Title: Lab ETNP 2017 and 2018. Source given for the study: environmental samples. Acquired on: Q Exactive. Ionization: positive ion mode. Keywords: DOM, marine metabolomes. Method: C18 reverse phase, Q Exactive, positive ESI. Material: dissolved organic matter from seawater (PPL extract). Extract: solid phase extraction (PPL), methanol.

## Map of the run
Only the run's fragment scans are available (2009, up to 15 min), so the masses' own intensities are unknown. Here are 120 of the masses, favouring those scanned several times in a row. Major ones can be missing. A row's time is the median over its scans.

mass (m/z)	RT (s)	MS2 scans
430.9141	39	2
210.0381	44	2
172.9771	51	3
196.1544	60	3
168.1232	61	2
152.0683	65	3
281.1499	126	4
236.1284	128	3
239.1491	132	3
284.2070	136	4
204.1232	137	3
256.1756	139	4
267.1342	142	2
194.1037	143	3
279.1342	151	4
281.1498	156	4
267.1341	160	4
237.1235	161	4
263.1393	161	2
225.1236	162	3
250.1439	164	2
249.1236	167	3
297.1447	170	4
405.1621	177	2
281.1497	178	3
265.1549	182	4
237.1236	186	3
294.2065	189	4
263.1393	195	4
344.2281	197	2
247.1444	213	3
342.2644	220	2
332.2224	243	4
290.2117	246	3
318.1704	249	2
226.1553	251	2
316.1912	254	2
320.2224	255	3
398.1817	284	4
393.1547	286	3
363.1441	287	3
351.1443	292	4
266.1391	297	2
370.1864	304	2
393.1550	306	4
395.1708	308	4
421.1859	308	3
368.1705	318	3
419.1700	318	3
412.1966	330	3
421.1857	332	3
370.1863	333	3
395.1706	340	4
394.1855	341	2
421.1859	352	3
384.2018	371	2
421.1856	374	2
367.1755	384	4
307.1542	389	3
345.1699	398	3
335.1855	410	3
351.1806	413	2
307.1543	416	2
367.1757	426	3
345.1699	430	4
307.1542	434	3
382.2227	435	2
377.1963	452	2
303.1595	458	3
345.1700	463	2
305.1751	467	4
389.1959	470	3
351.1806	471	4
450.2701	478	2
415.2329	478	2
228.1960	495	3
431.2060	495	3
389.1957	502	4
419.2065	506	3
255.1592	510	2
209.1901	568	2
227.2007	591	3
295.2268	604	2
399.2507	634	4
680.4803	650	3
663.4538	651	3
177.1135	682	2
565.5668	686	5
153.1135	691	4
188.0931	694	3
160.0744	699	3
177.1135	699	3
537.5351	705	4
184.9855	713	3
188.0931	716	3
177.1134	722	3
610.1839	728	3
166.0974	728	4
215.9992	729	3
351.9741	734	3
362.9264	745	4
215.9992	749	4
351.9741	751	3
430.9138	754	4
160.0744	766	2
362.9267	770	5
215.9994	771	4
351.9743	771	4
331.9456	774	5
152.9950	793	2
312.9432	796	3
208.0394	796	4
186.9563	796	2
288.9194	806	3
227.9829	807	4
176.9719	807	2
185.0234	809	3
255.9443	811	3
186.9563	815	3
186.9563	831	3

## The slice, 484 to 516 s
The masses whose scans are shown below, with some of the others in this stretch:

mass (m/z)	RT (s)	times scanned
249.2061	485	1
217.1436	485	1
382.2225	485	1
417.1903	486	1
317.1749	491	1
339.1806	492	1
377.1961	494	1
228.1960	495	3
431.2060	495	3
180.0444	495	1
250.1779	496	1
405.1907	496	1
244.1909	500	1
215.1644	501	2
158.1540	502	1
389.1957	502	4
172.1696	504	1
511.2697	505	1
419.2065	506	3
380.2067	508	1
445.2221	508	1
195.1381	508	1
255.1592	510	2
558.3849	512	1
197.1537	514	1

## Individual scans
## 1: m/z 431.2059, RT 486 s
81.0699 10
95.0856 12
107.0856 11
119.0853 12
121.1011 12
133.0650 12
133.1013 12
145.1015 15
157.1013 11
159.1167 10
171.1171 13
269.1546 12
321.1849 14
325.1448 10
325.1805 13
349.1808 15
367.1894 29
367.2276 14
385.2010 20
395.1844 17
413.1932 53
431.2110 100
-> Precursor loses 2 H2O to 395.1844, CH2O2 to 385.2010, CH2O2 + H2O to 367.1894. Low-mass fragments fit 171.1171 C13H15+, 159.1167 C12H15+, 157.1013 C12H13+, 145.1015 C11H13+, 133.1013 C10H13+, 121.1011 C9H13+, 119.0853 C9H11+, 107.0856 C8H11+, 95.0856 C7H11+, 81.0699 C6H9+. No confident formula. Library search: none.

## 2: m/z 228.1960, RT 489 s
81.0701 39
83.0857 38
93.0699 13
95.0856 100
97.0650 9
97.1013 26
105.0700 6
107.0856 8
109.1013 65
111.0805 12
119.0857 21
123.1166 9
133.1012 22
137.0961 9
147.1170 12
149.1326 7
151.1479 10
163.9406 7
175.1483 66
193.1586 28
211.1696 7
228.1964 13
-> Composition C13H26NO2+; not identified further. Confidence 1.00. Likely class: Fatty Acyls.
Annotated peaks: 81.0701 C6H9+ | 83.0857 C6H11+ | 93.0699 C7H9+ | 95.0856 C7H11+ | 97.0650 C6H9O+ | 97.1013 C7H13+ | 105.0700 C8H9+ | 107.0856 C8H11+ | 109.1013 C8H13+ | 111.0805 C7H11O+ | 119.0857 C9H11+ | 123.1166 C9H15+ | 133.1012 C10H13+ | 147.1170 C11H15+ | 149.1326 C11H17+ | 151.1479 C11H19+ (loss of C2H7NO2) | 175.1483 C13H19+ (loss of 2 H2O + NH3) | 193.1586 C13H21O+ (loss of H2O + NH3) | 211.1696 C13H23O2+ (loss of NH3) | 228.1964 C13H26NO2+ precursor

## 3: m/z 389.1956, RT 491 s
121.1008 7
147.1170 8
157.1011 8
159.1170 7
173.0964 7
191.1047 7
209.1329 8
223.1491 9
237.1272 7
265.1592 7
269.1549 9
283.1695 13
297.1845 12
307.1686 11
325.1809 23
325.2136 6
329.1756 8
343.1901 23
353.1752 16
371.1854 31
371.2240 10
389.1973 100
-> Composition C22H29O6+; not identified further. Confidence 1.00.
Annotated peaks: 121.1008 C9H13+ | 147.1170 C11H15+ | 157.1011 C12H13+ | 159.1170 C12H15+ | 173.0964 C12H13O+ | 209.1329 C16H17+ | 223.1491 C17H19+ | 237.1272 C17H17O+ | 265.1592 C19H21O+ | 283.1695 C19H23O2+ | 297.1845 C20H25O2+ (loss of C2H4O4) | 307.1686 C21H23O2+ | 325.1809 C21H25O3+ (loss of CH2O2 + H2O) | 329.1756 C20H25O4+ (loss of C2H4O2) | 343.1901 C21H27O4+ (loss of CH2O2) | 353.1752 C22H25O4+ (loss of 2 H2O) | 371.1854 C22H27O5+ (loss of H2O) | 389.1973 C22H29O6+ precursor

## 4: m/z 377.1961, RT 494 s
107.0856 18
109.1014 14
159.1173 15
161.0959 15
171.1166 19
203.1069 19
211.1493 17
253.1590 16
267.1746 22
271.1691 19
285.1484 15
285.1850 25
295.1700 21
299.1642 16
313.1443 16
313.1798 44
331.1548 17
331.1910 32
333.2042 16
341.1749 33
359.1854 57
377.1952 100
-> C21H29O6+; most likely C21H28O6 as [M+H]+. No structure assigned. Confidence 0.91.
Annotated peaks: 107.0856 C8H11+ | 109.1014 C8H13+ | 159.1173 C12H15+ | 161.0959 C11H13O+ | 171.1166 C13H15+ | 203.1069 C13H15O2+ | 253.1590 C18H21O+ | 267.1746 C19H23O+ | 271.1691 C18H23O2+ | 285.1484 C18H21O3+ (loss of C3H8O3) | 285.1850 C19H25O2+ (loss of C2H4O4) | 295.1700 C20H23O2+ | 299.1642 C19H23O3+ (loss of C2H6O3) | 313.1443 C19H21O4+ | 313.1798 C20H25O3+ (loss of CH2O2 + H2O) | 331.1548 C19H23O5+ (loss of C2H6O) | 331.1910 C20H27O4+ (loss of CH2O2) | 341.1749 C21H25O4+ (loss of 2 H2O) | 359.1854 C21H27O5+ (loss of H2O) | 377.1952 C21H29O6+ precursor

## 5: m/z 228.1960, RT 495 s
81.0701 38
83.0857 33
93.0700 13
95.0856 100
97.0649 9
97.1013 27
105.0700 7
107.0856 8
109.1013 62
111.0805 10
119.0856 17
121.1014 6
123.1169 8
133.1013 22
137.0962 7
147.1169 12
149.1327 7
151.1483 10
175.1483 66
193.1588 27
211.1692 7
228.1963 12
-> Composition C13H26NO2+; not identified further. Confidence 1.00.
Annotated peaks: 81.0701 C6H9+ | 83.0857 C6H11+ | 93.0700 C7H9+ | 95.0856 C7H11+ | 97.0649 C6H9O+ | 97.1013 C7H13+ | 105.0700 C8H9+ | 107.0856 C8H11+ | 109.1013 C8H13+ | 111.0805 C7H11O+ | 119.0856 C9H11+ | 121.1014 C9H13+ | 123.1169 C9H15+ | 133.1013 C10H13+ | 147.1169 C11H15+ | 149.1327 C11H17+ | 151.1483 C11H19+ (loss of C2H7NO2) | 175.1483 C13H19+ (loss of 2 H2O + NH3) | 193.1588 C13H21O+ (loss of H2O + NH3) | 211.1692 C13H23O2+ (loss of NH3) | 228.1963 C13H26NO2+ precursor

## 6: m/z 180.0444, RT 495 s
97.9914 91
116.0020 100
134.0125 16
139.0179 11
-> Likely calcium adduct ion: CaC6H10N3O+. Confidence 0.90.

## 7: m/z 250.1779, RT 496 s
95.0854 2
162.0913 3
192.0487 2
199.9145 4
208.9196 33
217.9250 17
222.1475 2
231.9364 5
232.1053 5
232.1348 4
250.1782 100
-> Composition C13H25NNaO2+; not identified further. Another ion of the same compound would help confirm this.

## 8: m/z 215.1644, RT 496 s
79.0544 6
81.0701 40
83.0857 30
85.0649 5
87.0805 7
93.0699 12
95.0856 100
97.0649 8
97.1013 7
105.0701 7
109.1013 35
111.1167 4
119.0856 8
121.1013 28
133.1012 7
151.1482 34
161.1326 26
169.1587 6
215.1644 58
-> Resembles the [M+H]+ spectrum of 3-Hydroxydecanoic acid (CCCCCCCC(O)CC(=O)O, m/z 189.1485); the precursor differs by +C2H2. So [M+H]+ of C12H22O3. The link is tentative.
Annotated peaks: 79.0544 C6H7+ | 81.0701 C6H9+ | 83.0857 C6H11+ | 85.0649 C5H9O+ | 87.0805 C5H11O+ | 93.0699 C7H9+ | 95.0856 C7H11+ | 97.0649 C6H9O+ | 97.1013 C7H13+ | 105.0701 C8H9+ | 109.1013 C8H13+ | 111.1167 C8H15+ | 119.0856 C9H11+ | 121.1013 C9H13+ | 133.1012 C10H13+ | 161.1326 C12H17+ (loss of 3 H2O) | 215.1644 C12H23O3+ precursor

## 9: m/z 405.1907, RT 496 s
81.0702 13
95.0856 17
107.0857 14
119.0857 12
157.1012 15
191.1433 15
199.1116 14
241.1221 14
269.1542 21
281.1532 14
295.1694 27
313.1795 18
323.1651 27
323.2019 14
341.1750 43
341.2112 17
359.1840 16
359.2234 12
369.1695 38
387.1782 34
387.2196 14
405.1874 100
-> Precursor loses 2 H2O to 369.1695, CH2O2 + H2O to 341.1750. Low-mass fragments fit 157.1012 C12H13+, 119.0857 C9H11+, 107.0857 C8H11+, 95.0856 C7H11+, 81.0702 C6H9+. No confident formula. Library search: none.

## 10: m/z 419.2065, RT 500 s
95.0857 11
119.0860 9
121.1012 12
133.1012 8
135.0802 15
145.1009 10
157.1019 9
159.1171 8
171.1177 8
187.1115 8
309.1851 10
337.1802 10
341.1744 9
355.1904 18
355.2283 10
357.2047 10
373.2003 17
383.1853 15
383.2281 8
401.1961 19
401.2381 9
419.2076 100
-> Composition C23H31O7+; not identified further. Confidence 0.99.
Annotated peaks: 95.0857 C7H11+ | 119.0860 C9H11+ | 121.1012 C9H13+ | 133.1012 C10H13+ | 135.0802 C9H11O+ | 145.1009 C11H13+ | 157.1019 C12H13+ | 159.1171 C12H15+ | 171.1177 C13H15+ | 187.1115 C13H15O+ | 309.1851 C21H25O2+ | 337.1802 C22H25O3+ | 341.1744 C21H25O4+ (loss of C2H6O3) | 355.1904 C22H27O4+ (loss of CH2O2 + H2O) | 373.2003 C22H29O5+ (loss of CH2O2) | 383.1853 C23H27O5+ (loss of 2 H2O) | 401.1961 C23H29O6+ (loss of H2O) | 419.2076 C23H31O7+ precursor

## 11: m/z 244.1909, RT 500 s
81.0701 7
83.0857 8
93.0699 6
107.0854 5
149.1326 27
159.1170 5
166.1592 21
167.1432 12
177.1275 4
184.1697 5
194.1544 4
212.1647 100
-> C13H26NO3+; most likely C13H25NO3 as [M+H]+. No structure assigned. Confidence 1.00. Likely class: Fatty Acyls.
Annotated peaks: 81.0701 C6H9+ | 83.0857 C6H11+ | 93.0699 C7H9+ | 107.0854 C8H11+ | 149.1326 C11H17+ | 159.1170 C12H15+ | 166.1592 C11H20N+ (loss of C2H6O3) | 167.1432 C11H19O+ (loss of C2H7NO2) | 177.1275 C12H17O+ | 184.1697 C11H22NO+ (loss of C2H4O2) | 194.1544 C12H20NO+ | 212.1647 C12H22NO2+ (loss of CH4O)

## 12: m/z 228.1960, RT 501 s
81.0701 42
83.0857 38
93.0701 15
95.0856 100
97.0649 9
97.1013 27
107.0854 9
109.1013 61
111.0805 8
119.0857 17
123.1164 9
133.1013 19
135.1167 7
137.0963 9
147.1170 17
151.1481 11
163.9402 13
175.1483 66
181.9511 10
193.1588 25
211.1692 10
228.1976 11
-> Composition C13H26NO2+; not identified further. Confidence 1.00. Likely class: Fatty Acyls.
Annotated peaks: 81.0701 C6H9+ | 83.0857 C6H11+ | 93.0701 C7H9+ | 95.0856 C7H11+ | 97.0649 C6H9O+ | 97.1013 C7H13+ | 107.0854 C8H11+ | 109.1013 C8H13+ | 111.0805 C7H11O+ | 119.0857 C9H11+ | 123.1164 C9H15+ | 133.1013 C10H13+ | 135.1167 C10H15+ | 147.1170 C11H15+ | 151.1481 C11H19+ (loss of C2H7NO2) | 175.1483 C13H19+ (loss of 2 H2O + NH3) | 193.1588 C13H21O+ (loss of H2O + NH3) | 211.1692 C13H23O2+ (loss of NH3) | 228.1976 C13H26NO2+ precursor

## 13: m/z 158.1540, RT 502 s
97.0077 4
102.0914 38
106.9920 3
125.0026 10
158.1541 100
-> C9H20NO+; most likely C9H19NO as [M+H]+. No structure assigned. Confidence 0.82.
Annotated peaks: 102.0914 C5H12NO+ (loss of C4H8) | 158.1541 C9H20NO+ precursor

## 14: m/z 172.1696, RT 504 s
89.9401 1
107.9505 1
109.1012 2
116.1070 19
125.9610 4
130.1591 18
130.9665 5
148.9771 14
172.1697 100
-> C10H22NO+; most likely C10H21NO as [M+H]+. No structure assigned. This scan alone may not settle the call. Confidence 0.90.
Annotated peaks: 109.1012 C8H13+ | 116.1070 C6H14NO+ (loss of C4H8) | 130.1591 C8H20N+ (loss of C2H2O) | 172.1697 C10H22NO+ precursor
Chance of each structure for C10H21NO [M+H]+: N,N-Dibutylacetamide, CCCCN(CCCC)C(C)=O: 11% | none of these: 89%

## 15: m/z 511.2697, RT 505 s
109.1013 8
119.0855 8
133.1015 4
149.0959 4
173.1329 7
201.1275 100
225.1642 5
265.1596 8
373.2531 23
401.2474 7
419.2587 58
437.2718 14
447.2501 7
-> Best ion formula, uncertain: C30H39O7+. Confidence 0.84.
Annotated peaks: 109.1013 C8H13+ | 119.0855 C9H11+ | 133.1015 C10H13+ | 149.0959 C10H13O+ | 173.1329 C13H17+ | 201.1275 C14H17O+ | 225.1642 C17H21+ | 265.1596 C19H21O+ | 373.2531 C27H33O+ | 401.2474 C28H33O2+ | 419.2587 C28H35O3+ (loss of C2H4O4)

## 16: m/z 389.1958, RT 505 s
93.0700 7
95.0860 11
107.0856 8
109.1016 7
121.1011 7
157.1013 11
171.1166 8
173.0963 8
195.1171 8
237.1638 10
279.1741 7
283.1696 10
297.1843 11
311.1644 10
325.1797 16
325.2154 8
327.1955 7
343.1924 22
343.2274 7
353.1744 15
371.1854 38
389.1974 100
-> Composition C22H29O6+; not identified further. Confidence 1.00.
Annotated peaks: 93.0700 C7H9+ | 95.0860 C7H11+ | 107.0856 C8H11+ | 109.1016 C8H13+ | 121.1011 C9H13+ | 157.1013 C12H13+ | 171.1166 C13H15+ | 173.0963 C12H13O+ | 195.1171 C15H15+ | 237.1638 C18H21+ | 279.1741 C20H23O+ | 283.1696 C19H23O2+ | 297.1843 C20H25O2+ (loss of C2H4O4) | 311.1644 C20H23O3+ (loss of C2H6O3) | 325.1797 C21H25O3+ (loss of CH2O2 + H2O) | 327.1955 C21H27O3+ (loss of CH2O3) | 353.1744 C22H25O4+ (loss of 2 H2O) | 371.1854 C22H27O5+ (loss of H2O) | 389.1974 C22H29O6+ precursor

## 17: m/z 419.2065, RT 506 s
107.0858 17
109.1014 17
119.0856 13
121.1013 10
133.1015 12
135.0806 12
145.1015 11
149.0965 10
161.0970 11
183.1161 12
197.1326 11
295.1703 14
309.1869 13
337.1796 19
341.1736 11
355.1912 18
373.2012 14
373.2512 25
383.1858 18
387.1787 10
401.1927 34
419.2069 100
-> Composition C23H31O7+; not identified further. Confidence 0.91.
Annotated peaks: 107.0858 C8H11+ | 109.1014 C8H13+ | 119.0856 C9H11+ | 121.1013 C9H13+ | 133.1015 C10H13+ | 135.0806 C9H11O+ | 145.1015 C11H13+ | 149.0965 C10H13O+ | 161.0970 C11H13O+ | 183.1161 C14H15+ | 197.1326 C15H17+ | 295.1703 C20H23O2+ | 337.1796 C22H25O3+ | 355.1912 C22H27O4+ (loss of CH2O2 + H2O) | 373.2012 C22H29O5+ (loss of CH2O2) | 383.1858 C23H27O5+ (loss of 2 H2O) | 419.2069 C23H31O7+ precursor

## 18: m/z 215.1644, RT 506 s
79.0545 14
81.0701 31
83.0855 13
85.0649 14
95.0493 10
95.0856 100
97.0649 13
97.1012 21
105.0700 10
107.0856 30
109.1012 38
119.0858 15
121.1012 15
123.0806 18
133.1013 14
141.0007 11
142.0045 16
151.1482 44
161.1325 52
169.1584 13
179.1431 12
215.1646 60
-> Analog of 3-Hydroxydecanoic acid (CCCCCCCC(O)CC(=O)O); mass difference +26.0157, +C2H2. Formula C12H22O3, [M+H]+. The link is tentative.
Annotated peaks: 79.0545 C6H7+ | 81.0701 C6H9+ | 83.0855 C6H11+ | 85.0649 C5H9O+ | 95.0493 C6H7O+ | 95.0856 C7H11+ | 97.0649 C6H9O+ | 97.1012 C7H13+ | 105.0700 C8H9+ | 107.0856 C8H11+ | 109.1012 C8H13+ | 119.0858 C9H11+ | 121.1012 C9H13+ | 133.1013 C10H13+ | 161.1325 C12H17+ (loss of 3 H2O) | 179.1431 C12H19O+ (loss of 2 H2O) | 215.1646 C12H23O3+ precursor

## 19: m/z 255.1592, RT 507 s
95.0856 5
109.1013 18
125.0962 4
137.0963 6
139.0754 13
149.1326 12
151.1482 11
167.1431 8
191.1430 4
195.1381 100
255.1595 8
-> Composition C14H23O4+; not identified further. Confidence 0.99.
Annotated peaks: 95.0856 C7H11+ | 109.1013 C8H13+ | 125.0962 C8H13O+ | 137.0963 C9H13O+ | 139.0754 C8H11O2+ | 149.1326 C11H17+ | 151.1482 C11H19+ | 167.1431 C11H19O+ (loss of C3H4O3) | 191.1430 C13H19O+ (loss of CH2O2 + H2O) | 195.1381 C12H19O2+ (loss of C2H4O2) | 255.1595 C14H23O4+ precursor

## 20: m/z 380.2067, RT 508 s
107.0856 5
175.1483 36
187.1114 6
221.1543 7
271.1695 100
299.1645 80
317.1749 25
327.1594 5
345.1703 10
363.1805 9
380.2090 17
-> Composition C20H30NO6+; not identified further. Confidence 1.00.
Annotated peaks: 107.0856 C8H11+ | 175.1483 C13H19+ | 187.1114 C13H15O+ | 221.1543 C14H21O2+ | 271.1695 C18H23O2+ | 299.1645 C19H23O3+ | 317.1749 C19H25O4+ (loss of CH5NO2) | 327.1594 C20H23O4+ (loss of 2 H2O + NH3) | 345.1703 C20H25O5+ (loss of H2O + NH3) | 363.1805 C20H27O6+ (loss of NH3) | 380.2090 C20H30NO6+ precursor

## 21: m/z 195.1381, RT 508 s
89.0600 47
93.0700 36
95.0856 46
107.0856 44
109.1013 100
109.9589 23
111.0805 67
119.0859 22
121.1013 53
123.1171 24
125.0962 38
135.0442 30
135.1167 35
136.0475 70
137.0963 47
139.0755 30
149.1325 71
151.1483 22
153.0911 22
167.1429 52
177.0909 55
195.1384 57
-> C12H19O2+; most likely C12H18O2 as [M+H]+. No structure assigned. Confidence 0.80.
Annotated peaks: 93.0700 C7H9+ | 95.0856 C7H11+ | 107.0856 C8H11+ (loss of C4H8O2) | 109.1013 C8H13+ (loss of C4H6O2) | 111.0805 C7H11O+ (loss of C5H8O) | 119.0859 C9H11+ (loss of C3H8O2) | 121.1013 C9H13+ (loss of C3H6O2) | 123.1171 C9H15+ (loss of C3H4O2) | 125.0962 C8H13O+ (loss of C4H6O) | 135.1167 C10H15+ (loss of C2H4O2) | 137.0963 C9H13O+ (loss of C3H6O) | 139.0755 C8H11O2+ (loss of C4H8) | 149.1325 C11H17+ (loss of CH2O2) | 151.1483 C11H19+ (loss of CO2) | 153.0911 C9H13O2+ (loss of C3H6) | 167.1429 C11H19O+ (loss of CO) | 195.1384 C12H19O2+ precursor

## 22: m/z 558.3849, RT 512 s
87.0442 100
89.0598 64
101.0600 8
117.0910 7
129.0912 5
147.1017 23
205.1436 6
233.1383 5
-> C26H56NO11+; most likely C26H52O11 as [M+NH4]+. No structure assigned. Confidence 0.97. Likely class: Organooxygen compounds.
Annotated peaks: 87.0442 C4H7O2+ | 89.0598 C4H9O2+ | 101.0600 C5H9O2+ | 117.0910 C6H13O2+ | 129.0912 C7H13O2+ | 147.1017 C7H15O3+ | 205.1436 C10H21O4+ | 233.1383 C11H21O5+

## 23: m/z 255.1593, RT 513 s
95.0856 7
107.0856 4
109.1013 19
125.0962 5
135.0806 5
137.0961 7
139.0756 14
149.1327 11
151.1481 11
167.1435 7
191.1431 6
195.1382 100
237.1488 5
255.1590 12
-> Composition C14H23O4+; not identified further. Confidence 0.99.
Annotated peaks: 95.0856 C7H11+ | 107.0856 C8H11+ | 109.1013 C8H13+ | 125.0962 C8H13O+ | 135.0806 C9H11O+ | 137.0961 C9H13O+ | 139.0756 C8H11O2+ | 149.1327 C11H17+ | 151.1481 C11H19+ | 167.1435 C11H19O+ (loss of C3H4O3) | 191.1431 C13H19O+ (loss of CH2O2 + H2O) | 195.1382 C12H19O2+ (loss of C2H4O2) | 237.1488 C14H21O3+ (loss of H2O) | 255.1590 C14H23O4+ precursor

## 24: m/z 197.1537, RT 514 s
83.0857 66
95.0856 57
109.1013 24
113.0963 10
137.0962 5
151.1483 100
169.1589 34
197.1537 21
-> Composition C12H21O2+; not identified further. Confidence 0.99.
Annotated peaks: 83.0857 C6H11+ | 95.0856 C7H11+ | 109.1013 C8H13+ (loss of C4H8O2) | 113.0963 C7H13O+ (loss of C5H8O) | 137.0962 C9H13O+ (loss of C3H8O) | 151.1483 C11H19+ (loss of CH2O2) | 169.1589 C11H21O+ (loss of CO) | 197.1537 C12H21O2+ precursor

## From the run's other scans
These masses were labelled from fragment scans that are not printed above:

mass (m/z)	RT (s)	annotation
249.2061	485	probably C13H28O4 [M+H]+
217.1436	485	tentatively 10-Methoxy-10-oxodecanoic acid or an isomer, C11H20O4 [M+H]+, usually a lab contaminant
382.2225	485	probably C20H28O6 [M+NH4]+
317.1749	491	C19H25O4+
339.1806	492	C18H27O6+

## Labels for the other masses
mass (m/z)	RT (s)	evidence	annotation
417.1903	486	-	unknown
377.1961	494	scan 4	probably C21H28O6 [M+H]+
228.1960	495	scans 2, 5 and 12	C13H26NO2+
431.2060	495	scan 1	unknown
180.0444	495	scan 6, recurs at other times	probably a calcium adduct ion (perhaps background, or a peak's tail)
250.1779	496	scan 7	probably C13H25NNaO2+
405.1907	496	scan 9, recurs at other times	unknown (perhaps background, or a peak's tail)
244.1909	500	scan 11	probably C13H25NO3 [M+H]+
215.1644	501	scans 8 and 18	probably C12H22O3 [M+H]+
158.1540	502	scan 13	probably C9H19NO [M+H]+
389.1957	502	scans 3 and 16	C22H29O6+
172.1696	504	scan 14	probably C10H21NO [M+H]+
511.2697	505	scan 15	tentatively C30H39O7+
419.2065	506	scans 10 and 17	C23H31O7+
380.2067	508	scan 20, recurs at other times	C20H30NO6+ (perhaps background, or a peak's tail)
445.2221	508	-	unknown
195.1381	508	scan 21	probably C12H18O2 [M+H]+
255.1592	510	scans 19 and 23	C14H23O4+
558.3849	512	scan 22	probably C26H52O11 [M+NH4]+
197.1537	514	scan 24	C12H21O2+